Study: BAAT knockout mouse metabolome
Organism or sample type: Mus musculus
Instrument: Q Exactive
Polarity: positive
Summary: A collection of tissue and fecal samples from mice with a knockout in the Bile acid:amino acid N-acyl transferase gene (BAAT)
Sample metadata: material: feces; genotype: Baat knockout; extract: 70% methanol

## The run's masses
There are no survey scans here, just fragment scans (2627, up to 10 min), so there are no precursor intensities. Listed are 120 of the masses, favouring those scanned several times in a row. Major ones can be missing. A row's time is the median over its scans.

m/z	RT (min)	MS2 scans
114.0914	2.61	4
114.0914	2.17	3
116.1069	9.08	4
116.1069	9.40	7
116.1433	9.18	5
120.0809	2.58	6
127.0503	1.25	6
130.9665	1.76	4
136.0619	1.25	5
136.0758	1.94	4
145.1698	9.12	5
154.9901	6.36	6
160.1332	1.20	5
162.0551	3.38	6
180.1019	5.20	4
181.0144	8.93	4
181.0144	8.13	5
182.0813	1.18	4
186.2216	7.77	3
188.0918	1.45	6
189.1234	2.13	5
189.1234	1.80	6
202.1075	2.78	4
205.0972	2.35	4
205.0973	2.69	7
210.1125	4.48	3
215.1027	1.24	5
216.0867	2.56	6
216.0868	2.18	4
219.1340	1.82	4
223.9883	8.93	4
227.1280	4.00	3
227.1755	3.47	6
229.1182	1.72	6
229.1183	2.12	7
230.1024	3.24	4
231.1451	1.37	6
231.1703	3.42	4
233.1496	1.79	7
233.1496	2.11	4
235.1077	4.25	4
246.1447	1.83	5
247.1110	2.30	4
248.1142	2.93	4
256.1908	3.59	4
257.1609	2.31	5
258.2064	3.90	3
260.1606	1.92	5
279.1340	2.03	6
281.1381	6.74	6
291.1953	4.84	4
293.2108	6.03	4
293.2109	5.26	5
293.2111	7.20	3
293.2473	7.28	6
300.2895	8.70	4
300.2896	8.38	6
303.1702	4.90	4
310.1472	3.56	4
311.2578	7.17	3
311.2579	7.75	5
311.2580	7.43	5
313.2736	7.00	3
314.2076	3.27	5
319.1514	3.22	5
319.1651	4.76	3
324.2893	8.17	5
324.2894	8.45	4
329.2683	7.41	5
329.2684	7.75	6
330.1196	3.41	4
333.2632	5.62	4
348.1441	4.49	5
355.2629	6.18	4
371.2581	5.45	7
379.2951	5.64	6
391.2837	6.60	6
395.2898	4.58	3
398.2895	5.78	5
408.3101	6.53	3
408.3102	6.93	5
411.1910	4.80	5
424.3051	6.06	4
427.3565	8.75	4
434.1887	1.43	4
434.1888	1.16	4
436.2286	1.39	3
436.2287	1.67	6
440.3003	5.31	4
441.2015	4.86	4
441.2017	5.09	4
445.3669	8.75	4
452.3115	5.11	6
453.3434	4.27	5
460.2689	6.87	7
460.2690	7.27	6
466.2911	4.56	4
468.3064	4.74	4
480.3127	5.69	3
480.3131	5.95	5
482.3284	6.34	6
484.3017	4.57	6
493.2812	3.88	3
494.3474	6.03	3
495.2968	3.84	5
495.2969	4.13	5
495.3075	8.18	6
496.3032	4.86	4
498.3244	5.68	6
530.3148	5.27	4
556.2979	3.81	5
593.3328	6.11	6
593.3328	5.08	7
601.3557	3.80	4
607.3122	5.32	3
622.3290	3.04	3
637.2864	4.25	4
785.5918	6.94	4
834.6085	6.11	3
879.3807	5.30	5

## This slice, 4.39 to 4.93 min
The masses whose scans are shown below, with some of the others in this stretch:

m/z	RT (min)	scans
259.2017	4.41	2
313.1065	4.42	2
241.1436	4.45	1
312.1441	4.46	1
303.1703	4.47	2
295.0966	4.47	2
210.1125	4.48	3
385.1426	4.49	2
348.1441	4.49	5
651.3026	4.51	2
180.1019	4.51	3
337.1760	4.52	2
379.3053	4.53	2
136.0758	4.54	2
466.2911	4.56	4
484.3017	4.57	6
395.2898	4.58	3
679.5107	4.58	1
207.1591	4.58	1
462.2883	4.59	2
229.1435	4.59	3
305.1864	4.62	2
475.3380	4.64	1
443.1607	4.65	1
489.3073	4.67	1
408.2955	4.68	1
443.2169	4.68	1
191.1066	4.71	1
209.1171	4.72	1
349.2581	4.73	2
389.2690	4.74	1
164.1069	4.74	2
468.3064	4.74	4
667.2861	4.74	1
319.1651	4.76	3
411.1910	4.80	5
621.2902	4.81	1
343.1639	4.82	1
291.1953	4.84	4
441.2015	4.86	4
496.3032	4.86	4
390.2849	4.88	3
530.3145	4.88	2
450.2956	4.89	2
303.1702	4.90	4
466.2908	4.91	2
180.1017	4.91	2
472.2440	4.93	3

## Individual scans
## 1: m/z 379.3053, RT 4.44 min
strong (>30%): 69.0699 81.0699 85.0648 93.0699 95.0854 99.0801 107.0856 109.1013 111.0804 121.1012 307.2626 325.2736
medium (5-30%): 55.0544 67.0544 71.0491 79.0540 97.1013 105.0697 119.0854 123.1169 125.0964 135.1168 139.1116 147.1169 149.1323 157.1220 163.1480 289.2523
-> Ion C20H43O6+, likely [M+H]+ of C20H42O6; structure open. Confidence 0.94.
Peak formulas, by exact mass:
55.0544 C4H7+
67.0544 C5H7+
69.0699 C5H9+
71.0491 C4H7O+
79.0540 C6H7+
81.0699 C6H9+
85.0648 C5H9O+
93.0699 C7H9+
95.0854 C7H11+
97.1013 C7H13+
99.0801 C6H11O+
105.0697 C8H9+
107.0856 C8H11+
109.1013 C8H13+
111.0804 C7H11O+
119.0854 C9H11+
121.1012 C9H13+
123.1169 C9H15+
125.0964 C8H13O+
135.1168 C10H15+
139.1116 C9H15O+
147.1169 C11H15+
149.1323 C11H17+
157.1220 C9H17O2+
163.1480 C12H19+
289.2523 C20H33O+
307.2626 C20H35O2+
325.2736 C20H37O3+ (loss of 3 H2O)

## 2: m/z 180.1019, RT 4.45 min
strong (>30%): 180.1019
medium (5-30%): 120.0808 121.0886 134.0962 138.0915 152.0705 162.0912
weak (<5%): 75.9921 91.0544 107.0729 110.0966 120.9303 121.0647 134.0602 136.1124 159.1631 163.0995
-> Composition C10H14NO2+; not identified further. Confidence 1.00.
Peak formulas, by exact mass:
91.0544 C7H7+ (loss of C3H7NO2)
107.0729 C7H9N+•
110.0966 C7H12N+ (loss of C3H2O2)
120.0808 C8H10N+ (loss of C2H4O2)
121.0647 C8H9O+ (loss of C2H5NO)
121.0886 C8H11N+•
134.0602 C8H8NO+ (loss of C2H6O)
134.0962 C9H12N+ (loss of CH2O2)
136.1124 C9H14N+ (loss of CO2)
138.0915 C8H12NO+ (loss of C2H2O)
152.0705 C8H10NO2+ (loss of C2H4)
162.0912 C10H12NO+ (loss of H2O)
180.1019 C10H14NO2+ (precursor)

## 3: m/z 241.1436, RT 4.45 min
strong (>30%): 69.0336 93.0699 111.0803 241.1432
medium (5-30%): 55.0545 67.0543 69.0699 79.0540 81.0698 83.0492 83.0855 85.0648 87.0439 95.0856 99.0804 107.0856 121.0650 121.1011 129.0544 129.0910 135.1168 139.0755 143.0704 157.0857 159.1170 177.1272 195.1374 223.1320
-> Ion C13H21O4+, likely [M+H]+ of C13H20O4; structure open. Confidence 0.89.
Peak formulas, by exact mass:
55.0545 C4H7+ (loss of C9H14O4)
67.0543 C5H7+ (loss of C8H14O4)
69.0336 C4H5O+ (loss of C9H16O3)
69.0699 C5H9+ (loss of C8H12O4)
79.0540 C6H7+ (loss of C7H14O4)
81.0698 C6H9+ (loss of C7H12O4)
83.0492 C5H7O+ (loss of C8H14O3)
83.0855 C6H11+ (loss of C7H10O4)
85.0648 C5H9O+ (loss of C8H12O3)
87.0439 C4H7O2+ (loss of C9H14O2)
93.0699 C7H9+ (loss of C6H12O4)
95.0856 C7H11+ (loss of C6H10O4)
99.0804 C6H11O+ (loss of C7H10O3)
107.0856 C8H11+ (loss of C5H10O4)
111.0803 C7H11O+ (loss of C6H10O3)
121.0650 C8H9O+ (loss of C5H12O3)
121.1011 C9H13+ (loss of C4H8O4)
129.0544 C6H9O3+ (loss of C7H12O)
129.0910 C7H13O2+ (loss of C6H8O2)
135.1168 C10H15+ (loss of C3H6O4)
139.0755 C8H11O2+ (loss of C5H10O2)
143.0704 C7H11O3+ (loss of C6H10O)
157.0857 C8H13O3+ (loss of C5H8O)
159.1170 C12H15+
177.1272 C12H17O+ (loss of CH2O2 + H2O)
195.1374 C12H19O2+ (loss of CH2O2)
223.1320 C13H19O3+ (loss of H2O)
241.1432 C13H21O4+ (precursor)

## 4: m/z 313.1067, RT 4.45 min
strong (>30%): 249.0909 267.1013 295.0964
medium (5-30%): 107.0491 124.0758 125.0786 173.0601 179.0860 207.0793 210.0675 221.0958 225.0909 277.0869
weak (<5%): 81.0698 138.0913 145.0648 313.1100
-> Composition C18H17O5+; not identified further. Confidence 1.00.
Peak formulas, by exact mass:
107.0491 C7H7O+
145.0648 C10H9O+ (loss of C8H8O4)
173.0601 C11H9O2+ (loss of C7H8O3)
179.0860 C14H11+ (loss of C4H6O5)
221.0958 C16H13O+ (loss of C2H4O4)
225.0909 C15H13O2+ (loss of C3H4O3)
249.0909 C17H13O2+ (loss of CH2O2 + H2O)
267.1013 C17H15O3+ (loss of CH2O2)
277.0869 C18H13O3+ (loss of 2 H2O)
295.0964 C18H15O4+ (loss of H2O)
313.1100 C18H17O5+ (precursor)

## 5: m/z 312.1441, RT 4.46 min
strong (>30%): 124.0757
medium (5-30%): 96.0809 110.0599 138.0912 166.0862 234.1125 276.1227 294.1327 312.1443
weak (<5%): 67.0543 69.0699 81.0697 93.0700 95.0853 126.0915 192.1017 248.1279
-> Composition C15H22NO6+; not identified further. Confidence 0.99.
Peak formulas, by exact mass:
96.0809 C6H10N+
110.0599 C6H8NO+
124.0757 C7H10NO+ (loss of C8H12O5)
138.0912 C8H12NO+ (loss of C7H10O5)
166.0862 C9H12NO2+ (loss of C6H10O4)
192.1017 C11H14NO2+ (loss of C4H8O4)
234.1125 C13H16NO3+ (loss of C2H6O3)
276.1227 C15H18NO4+ (loss of 2 H2O)
294.1327 C15H20NO5+ (loss of H2O)
312.1443 C15H22NO6+ (precursor)

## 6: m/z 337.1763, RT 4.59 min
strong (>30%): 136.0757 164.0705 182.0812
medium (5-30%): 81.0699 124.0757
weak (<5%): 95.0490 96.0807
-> Ion formula probably C17H25N2O5+. This ion alone may not settle the call. Confidence 0.67.
Peak formulas, by exact mass:
81.0699 C6H9+
96.0807 C6H10N+
124.0757 C7H10NO+
136.0757 C8H10NO+
164.0705 C9H10NO2+ (loss of C8H15NO3)
182.0812 C9H12NO3+ (loss of C8H13NO2)

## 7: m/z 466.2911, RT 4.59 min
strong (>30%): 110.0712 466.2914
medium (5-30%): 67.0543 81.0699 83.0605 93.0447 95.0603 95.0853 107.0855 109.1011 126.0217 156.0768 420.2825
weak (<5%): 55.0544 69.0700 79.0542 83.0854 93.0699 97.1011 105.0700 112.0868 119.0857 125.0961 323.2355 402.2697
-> Ion formula probably C24H40N3O6+. Confidence 0.64.
Peak formulas, by exact mass:
55.0544 C4H7+
67.0543 C5H7+
69.0700 C5H9+
79.0542 C6H7+
81.0699 C6H9+
83.0605 C4H7N2+
93.0447 C5H5N2+
93.0699 C7H9+
95.0603 C5H7N2+
95.0853 C7H11+
105.0700 C8H9+
107.0855 C8H11+
109.1011 C8H13+
110.0712 C5H8N3+
112.0868 C5H10N3+
119.0857 C9H11+
156.0768 C6H10N3O2+
466.2914 C24H40N3O6+ (precursor)

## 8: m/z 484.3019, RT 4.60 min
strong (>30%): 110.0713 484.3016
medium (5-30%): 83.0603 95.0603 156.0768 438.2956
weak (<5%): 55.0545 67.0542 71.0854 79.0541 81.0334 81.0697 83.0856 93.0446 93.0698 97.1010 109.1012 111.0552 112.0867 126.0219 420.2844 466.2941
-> Ion C24H42N3O7+, likely [M+H]+ of C24H41N3O7; structure open. Confidence 0.76. Likely class: Carboxylic acids and derivatives. A better scan would help confirm this.
Peak formulas, by exact mass:
55.0545 C4H7+
67.0542 C5H7+
71.0854 C5H11+
81.0697 C6H9+
83.0603 C4H7N2+
83.0856 C6H11+
93.0446 C5H5N2+
95.0603 C5H7N2+
110.0713 C5H8N3+
112.0867 C5H10N3+
156.0768 C6H10N3O2+
420.2844 C23H38N3O4+ (loss of CH2O2 + H2O)
438.2956 C23H40N3O5+ (loss of CH2O2)
484.3016 C24H42N3O7+ (precursor)

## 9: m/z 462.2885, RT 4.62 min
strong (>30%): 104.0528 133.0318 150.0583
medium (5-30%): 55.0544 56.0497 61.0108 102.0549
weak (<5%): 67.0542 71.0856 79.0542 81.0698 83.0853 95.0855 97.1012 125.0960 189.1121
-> Ion formula probably C23H44NO6S+. Confidence 0.72.
Peak formulas, by exact mass:
55.0544 C4H7+
56.0497 C3H6N+
61.0108 C2H5S+
71.0856 C5H11+
97.1012 C7H13+
102.0549 C4H8NO2+
104.0528 C4H10NS+
125.0960 C8H13O+
133.0318 C5H9O2S+
150.0583 C5H12NO2S+
189.1121 C9H17O4+

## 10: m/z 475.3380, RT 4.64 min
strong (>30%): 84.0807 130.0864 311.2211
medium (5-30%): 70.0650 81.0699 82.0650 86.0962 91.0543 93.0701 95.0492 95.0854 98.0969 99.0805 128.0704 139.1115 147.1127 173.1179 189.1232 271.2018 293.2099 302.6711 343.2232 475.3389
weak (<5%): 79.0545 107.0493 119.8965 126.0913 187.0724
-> Ion formula probably C24H47N2O7+. Confidence 0.69.
Peak formulas, by exact mass:
70.0650 C4H8N+
79.0545 C6H7+
81.0699 C6H9+
82.0650 C5H8N+
84.0807 C5H10N+
86.0962 C5H12N+
91.0543 C7H7+
93.0701 C7H9+
95.0492 C6H7O+
95.0854 C7H11+
98.0969 C6H12N+
99.0805 C6H11O+
107.0493 C7H7O+
126.0913 C7H12NO+
128.0704 C6H10NO2+
130.0864 C6H12NO2+
139.1115 C9H15O+
147.1127 C6H15N2O2+
173.1179 C9H17O3+
189.1232 C8H17N2O3+
271.2018 C14H27N2O3+
311.2211 C18H31O4+ (loss of C6H16N2O3)
343.2232 C17H31N2O5+ (loss of C7H16O2)
475.3389 C24H47N2O7+ (precursor)

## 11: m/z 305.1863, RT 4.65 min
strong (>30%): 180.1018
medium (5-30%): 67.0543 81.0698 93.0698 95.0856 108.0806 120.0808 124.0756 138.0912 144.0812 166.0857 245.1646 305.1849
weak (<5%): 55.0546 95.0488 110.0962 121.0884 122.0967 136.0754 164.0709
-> Composition C17H25N2O3+; not identified further. A better scan would help confirm this. Confidence 0.93.
Peak formulas, by exact mass:
67.0543 C5H7+
81.0698 C6H9+
93.0698 C7H9+
95.0856 C7H11+
108.0806 C7H10N+ (loss of C10H15NO3)
120.0808 C8H10N+ (loss of C9H15NO3)
124.0756 C7H10NO+ (loss of C10H15NO2)
138.0912 C8H12NO+ (loss of C9H13NO2)
144.0812 C10H10N+ (loss of C7H15NO3)
166.0857 C9H12NO2+ (loss of C8H13NO)
180.1018 C10H14NO2+ (loss of C7H11NO)
245.1646 C15H21N2O+ (loss of C2H4O2)
305.1849 C17H25N2O3+ (precursor)

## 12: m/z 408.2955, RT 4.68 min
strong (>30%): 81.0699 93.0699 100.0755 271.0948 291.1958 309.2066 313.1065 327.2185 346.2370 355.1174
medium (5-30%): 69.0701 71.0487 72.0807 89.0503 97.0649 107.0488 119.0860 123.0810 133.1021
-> Ion formula probably C20H42NO7+. This ion alone may not settle the call. Confidence 0.63.
Peak formulas, by exact mass:
69.0701 C5H9+
71.0487 C4H7O+
72.0807 C4H10N+
81.0699 C6H9+
93.0699 C7H9+
97.0649 C6H9O+
100.0755 C5H10NO+
107.0488 C7H7O+
119.0860 C9H11+
123.0810 C8H11O+
133.1021 C10H13+
291.1958 C18H27O3+
309.2066 C18H29O4+

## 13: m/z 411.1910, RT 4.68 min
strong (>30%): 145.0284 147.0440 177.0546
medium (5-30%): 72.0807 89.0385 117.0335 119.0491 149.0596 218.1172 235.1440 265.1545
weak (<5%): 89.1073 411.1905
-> [M+H]+ of C23H26N2O5, probably COc1cc(C=CC(=O)NCCCCNC(=O)C=Cc2ccc(O)cc2)ccc1O. Confidence 0.73. Likely class: Cinnamic acids and derivatives.
Peak formulas, by exact mass:
72.0807 C4H10N+
89.0385 C7H5+
117.0335 C8H5O+
119.0491 C8H7O+ from *C=Cc1ccc(O)cc1
145.0284 C9H5O2+
147.0440 C9H7O2+ coumaroyl acylium
149.0596 C9H9O2+
177.0546 C10H9O3+ feruloyl acylium
218.1172 C13H16NO2+ from *CCCCNC(=O)C=Cc1ccc(O)cc1
235.1440 C13H19N2O2+ from *NCCCCNC(=O)C=Cc1ccc(O)cc1
265.1545 C14H21N2O3+ (loss of C9H6O2)
411.1905 C23H27N2O5+ (precursor)
Candidates for C23H26N2O5 [M+H]+, with the chance of each:
COc1cc(C=CC(=O)NCCCCNC(=O)C=Cc2ccc(O)cc2)ccc1O, p=0.73
Coumaroyl feruloylputrescine, COc1cc(C=CC(=O)N(CCCCN)C(=O)C=Cc2ccc(O)cc2)ccc1O, p=0.04
none of these, p=0.23

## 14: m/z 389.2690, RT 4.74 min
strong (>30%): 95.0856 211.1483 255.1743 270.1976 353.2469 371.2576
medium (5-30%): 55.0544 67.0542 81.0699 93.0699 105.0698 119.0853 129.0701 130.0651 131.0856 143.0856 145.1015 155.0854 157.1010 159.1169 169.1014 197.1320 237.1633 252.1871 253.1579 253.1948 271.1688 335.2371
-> Ion C24H37O4+, likely [M+H-2H2O]+ of C24H40O6; structure open. Confidence 0.80. Likely class: Steroids and steroid derivatives.
Peak formulas, by exact mass:
55.0544 C4H7+
67.0542 C5H7+
81.0699 C6H9+
93.0699 C7H9+
95.0856 C7H11+
105.0698 C8H9+
119.0853 C9H11+
129.0701 C10H9+
131.0856 C10H11+
143.0856 C11H11+
145.1015 C11H13+
155.0854 C12H11+
157.1010 C12H13+
159.1169 C12H15+
169.1014 C13H13+
197.1320 C15H17+ (loss of C9H20O4)
211.1483 C16H19+ (loss of C8H18O4)
252.1871 C19H24+•
253.1948 C19H25+ (loss of C5H12O4)
255.1743 C18H23O+ (loss of C6H14O3)
270.1976 C19H26O+•
271.1688 C18H23O2+ (loss of C6H14O2)
335.2371 C24H31O+ (loss of 3 H2O)
353.2469 C24H33O2+ (loss of 2 H2O)
371.2576 C24H35O3+ (loss of H2O)
Candidates, with the chance of each:
3beta,7alpha,12alpha-Trihydroxychol-5-en-24-oic Acid, CC(CCC(=O)O)C1CCC2C3C(O)C=C4CC(O)CCC4(C)C3CC(O)C12C as [M+H-H2O]+, p=0.11
CC(CCC(=O)O)C1CCC2C3C(O)C(O)C4CC(O)CCC4(C)C3CC(O)C12C as [M+H-2H2O]+, p=0.05
CC(CCC(=O)O)C1CCC2C3C(=O)C(O)C4CC(O)CCC4(C)C3CCC12C as [M+H-H2O]+, p=0.04
none of these, p=0.80

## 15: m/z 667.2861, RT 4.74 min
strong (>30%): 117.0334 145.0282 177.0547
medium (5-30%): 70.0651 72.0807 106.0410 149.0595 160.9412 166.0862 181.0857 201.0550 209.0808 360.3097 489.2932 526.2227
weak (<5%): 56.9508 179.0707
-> Small ions: 72.0807 C4H10N+, 70.0651 C4H8N+. Ranked ion formulas (unconfirmed): C35H43N2O11+, score 0.24. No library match.

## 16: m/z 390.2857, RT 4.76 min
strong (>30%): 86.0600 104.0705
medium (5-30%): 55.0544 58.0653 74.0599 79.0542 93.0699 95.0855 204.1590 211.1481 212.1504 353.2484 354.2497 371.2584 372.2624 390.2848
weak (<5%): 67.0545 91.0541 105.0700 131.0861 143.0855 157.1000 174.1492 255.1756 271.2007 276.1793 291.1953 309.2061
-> Ion formula probably C20H40NO6+. A better scan would help confirm this. Confidence 0.88.
Peak formulas, by exact mass:
55.0544 C4H7+
58.0653 C3H8N+
74.0599 C3H8NO+
79.0542 C6H7+
86.0600 C4H8NO+
93.0699 C7H9+
95.0855 C7H11+
104.0705 C4H10NO2+
105.0700 C8H9+
174.1492 C9H20NO2+
204.1590 C10H22NO3+ (loss of C10H18O3)
211.1481 C16H19+
291.1953 C18H27O3+
390.2848 C20H40NO6+ (precursor)

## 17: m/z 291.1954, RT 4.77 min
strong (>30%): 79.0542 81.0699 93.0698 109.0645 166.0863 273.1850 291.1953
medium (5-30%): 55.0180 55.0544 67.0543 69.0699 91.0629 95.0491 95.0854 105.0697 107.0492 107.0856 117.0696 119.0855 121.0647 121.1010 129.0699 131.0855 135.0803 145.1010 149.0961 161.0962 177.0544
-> Composition C18H27O3+; not identified further. Confidence 1.00.
Peak formulas, by exact mass:
55.0180 C3H3O+
55.0544 C4H7+
67.0543 C5H7+
69.0699 C5H9+
79.0542 C6H7+
81.0699 C6H9+
93.0698 C7H9+ (loss of C11H18O3)
95.0491 C6H7O+ (loss of C12H20O2)
95.0854 C7H11+ (loss of C11H16O3)
105.0697 C8H9+ (loss of C10H18O3)
107.0492 C7H7O+ (loss of C11H20O2)
107.0856 C8H11+ (loss of C10H16O3)
109.0645 C7H9O+ (loss of C11H18O2)
117.0696 C9H9+ (loss of C9H18O3)
119.0855 C9H11+ (loss of C9H16O3)
121.0647 C8H9O+ (loss of C10H18O2)
121.1010 C9H13+ (loss of C9H14O3)
129.0699 C10H9+ (loss of C8H18O3)
131.0855 C10H11+ (loss of C8H16O3)
135.0803 C9H11O+ (loss of C9H16O2)
145.1010 C11H13+ (loss of C7H14O3)
149.0961 C10H13O+ (loss of C8H14O2)
161.0962 C11H13O+ (loss of C7H14O2)
177.0544 C10H9O3+ (loss of C8H18)
273.1850 C18H25O2+ (loss of H2O)
291.1953 C18H27O3+ (precursor)

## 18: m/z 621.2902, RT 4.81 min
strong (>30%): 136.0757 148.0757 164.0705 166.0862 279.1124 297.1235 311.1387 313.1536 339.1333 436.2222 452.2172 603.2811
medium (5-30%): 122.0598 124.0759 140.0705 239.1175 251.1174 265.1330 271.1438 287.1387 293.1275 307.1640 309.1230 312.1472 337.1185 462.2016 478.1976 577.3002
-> Ion C33H41N4O8+, likely [M+H]+ of C33H40N4O8; structure open. Confidence 0.71.
Peak formulas, by exact mass:
122.0598 C7H8NO+
124.0759 C7H10NO+
136.0757 C8H10NO+
140.0705 C7H10NO2+
148.0757 C9H10NO+
164.0705 C9H10NO2+
166.0862 C9H12NO2+
239.1175 C15H15N2O+
251.1174 C16H15N2O+
265.1330 C17H17N2O+
271.1438 C16H19N2O2+
279.1124 C17H15N2O2+
287.1387 C16H19N2O3+
293.1275 C18H17N2O2+
297.1235 C17H17N2O3+
307.1640 C16H23N2O4+
309.1230 C18H17N2O3+
311.1387 C18H19N2O3+
312.1472 C18H20N2O3+•
313.1536 C18H21N2O3+
337.1185 C19H17N2O4+
339.1333 C19H19N2O4+
436.2222 C25H30N3O4+ (loss of C8H11NO4)
452.2172 C25H30N3O5+ (loss of C8H11NO3)
462.2016 C26H28N3O5+ (loss of C7H13NO3)
478.1976 C26H28N3O6+ (loss of C7H13NO2)
577.3002 C32H41N4O6+ (loss of CO2)
603.2811 C33H39N4O7+ (loss of H2O)

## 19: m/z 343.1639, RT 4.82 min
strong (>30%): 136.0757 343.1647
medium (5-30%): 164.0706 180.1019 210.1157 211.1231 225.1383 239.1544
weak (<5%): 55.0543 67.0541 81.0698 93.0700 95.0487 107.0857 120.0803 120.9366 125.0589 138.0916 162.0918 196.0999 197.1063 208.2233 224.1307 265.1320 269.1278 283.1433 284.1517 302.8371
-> Ion formula probably C19H23N2O4+. May be an in-source fragment. Confidence 0.88.
Peak formulas, by exact mass:
67.0541 C5H7+
81.0698 C6H9+
93.0700 C7H9+
107.0857 C8H11+
120.0803 C8H10N+
136.0757 C8H10NO+
138.0916 C8H12NO+
162.0918 C10H12NO+ (loss of C9H11NO3)
164.0706 C9H10NO2+ (loss of C10H13NO2)
180.1019 C10H14NO2+ (loss of C9H9NO2)
197.1063 C13H13N2+ (loss of C6H10O4)
210.1157 C14H14N2+•
211.1231 C14H15N2+ (loss of C5H8O4)
224.1307 C15H16N2+•
225.1383 C15H17N2+ (loss of C4H6O4)
239.1544 C16H19N2+ (loss of C3H4O4)
269.1278 C16H17N2O2+ (loss of C3H6O2)
283.1433 C17H19N2O2+ (loss of C2H4O2)
343.1647 C19H23N2O4+ (precursor)

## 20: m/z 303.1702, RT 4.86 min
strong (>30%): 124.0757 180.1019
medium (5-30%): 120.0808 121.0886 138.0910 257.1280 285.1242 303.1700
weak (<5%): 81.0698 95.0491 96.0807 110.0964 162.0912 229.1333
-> Ion formula probably C17H23N2O3+. May be an in-source fragment. Confidence 0.75.
Peak formulas, by exact mass:
96.0807 C6H10N+
120.0808 C8H10N+ (loss of C9H13NO3)
124.0757 C7H10NO+ (loss of C10H13NO2)
138.0910 C8H12NO+ (loss of C9H11NO2)
162.0912 C10H12NO+ (loss of C7H11NO2)
180.1019 C10H14NO2+ (loss of C7H9NO)
229.1333 C14H17N2O+ (loss of C3H6O2)
257.1280 C15H17N2O2+ (loss of C2H6O)
303.1700 C17H23N2O3+ (precursor)

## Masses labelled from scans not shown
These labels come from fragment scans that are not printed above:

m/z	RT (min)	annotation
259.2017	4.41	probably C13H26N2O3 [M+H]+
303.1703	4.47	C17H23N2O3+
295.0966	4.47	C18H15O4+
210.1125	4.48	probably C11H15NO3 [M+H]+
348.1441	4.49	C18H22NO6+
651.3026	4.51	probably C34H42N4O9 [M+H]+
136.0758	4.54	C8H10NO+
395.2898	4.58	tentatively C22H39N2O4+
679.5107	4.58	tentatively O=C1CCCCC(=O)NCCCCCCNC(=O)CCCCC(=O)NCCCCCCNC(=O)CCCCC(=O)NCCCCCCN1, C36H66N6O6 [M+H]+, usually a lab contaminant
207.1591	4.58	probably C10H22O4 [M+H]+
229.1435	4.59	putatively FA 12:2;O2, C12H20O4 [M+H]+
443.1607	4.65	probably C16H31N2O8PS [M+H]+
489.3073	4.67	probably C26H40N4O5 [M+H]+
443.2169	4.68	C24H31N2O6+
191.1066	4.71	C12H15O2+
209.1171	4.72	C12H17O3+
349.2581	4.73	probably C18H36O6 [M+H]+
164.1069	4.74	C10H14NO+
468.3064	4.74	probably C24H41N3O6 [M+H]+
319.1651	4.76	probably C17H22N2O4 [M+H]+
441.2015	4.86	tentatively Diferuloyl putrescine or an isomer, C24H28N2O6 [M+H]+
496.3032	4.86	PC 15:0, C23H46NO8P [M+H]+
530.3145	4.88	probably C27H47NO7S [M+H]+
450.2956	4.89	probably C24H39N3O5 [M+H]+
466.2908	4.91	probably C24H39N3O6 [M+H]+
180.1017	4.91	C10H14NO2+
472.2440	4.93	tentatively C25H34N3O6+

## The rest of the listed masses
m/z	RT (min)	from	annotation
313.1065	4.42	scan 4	C18H17O5+
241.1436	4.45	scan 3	probably C13H20O4 [M+H]+
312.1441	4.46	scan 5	C15H22NO6+
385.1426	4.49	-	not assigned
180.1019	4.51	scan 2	C10H14NO2+
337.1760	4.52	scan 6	tentatively C17H25N2O5+
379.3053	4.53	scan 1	probably C20H42O6 [M+H]+
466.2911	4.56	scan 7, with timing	probably [M+H-H2O]+ of the molecule that gives 484.3017 (C24H41N3O7)
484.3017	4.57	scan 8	probably C24H41N3O7 [M+H]+
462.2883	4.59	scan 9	tentatively C23H44NO6S+
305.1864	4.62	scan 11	probably C17H25N2O3+
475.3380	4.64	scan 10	tentatively C24H47N2O7+
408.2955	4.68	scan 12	tentatively C20H42NO7+
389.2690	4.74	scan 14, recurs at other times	probably C24H40O6 [M+H-2H2O]+ (perhaps background, or a peak's tail)
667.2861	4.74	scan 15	not assigned
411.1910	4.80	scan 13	likely COc1cc(C=CC(=O)NCCCCNC(=O)C=Cc2ccc(O)cc2)ccc1O, C23H26N2O5 [M+H]+
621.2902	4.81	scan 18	probably C33H40N4O8 [M+H]+
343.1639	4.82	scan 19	tentatively C19H23N2O4+
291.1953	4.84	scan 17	C18H27O3+
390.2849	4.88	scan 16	tentatively C20H40NO6+
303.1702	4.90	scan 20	tentatively C17H23N2O3+

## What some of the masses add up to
- At 4.57 min, 2 masses probably come from one molecule, C24H41N3O7: 484.3017 [M+H]+ and 466.2911 [M+H-H2O]+.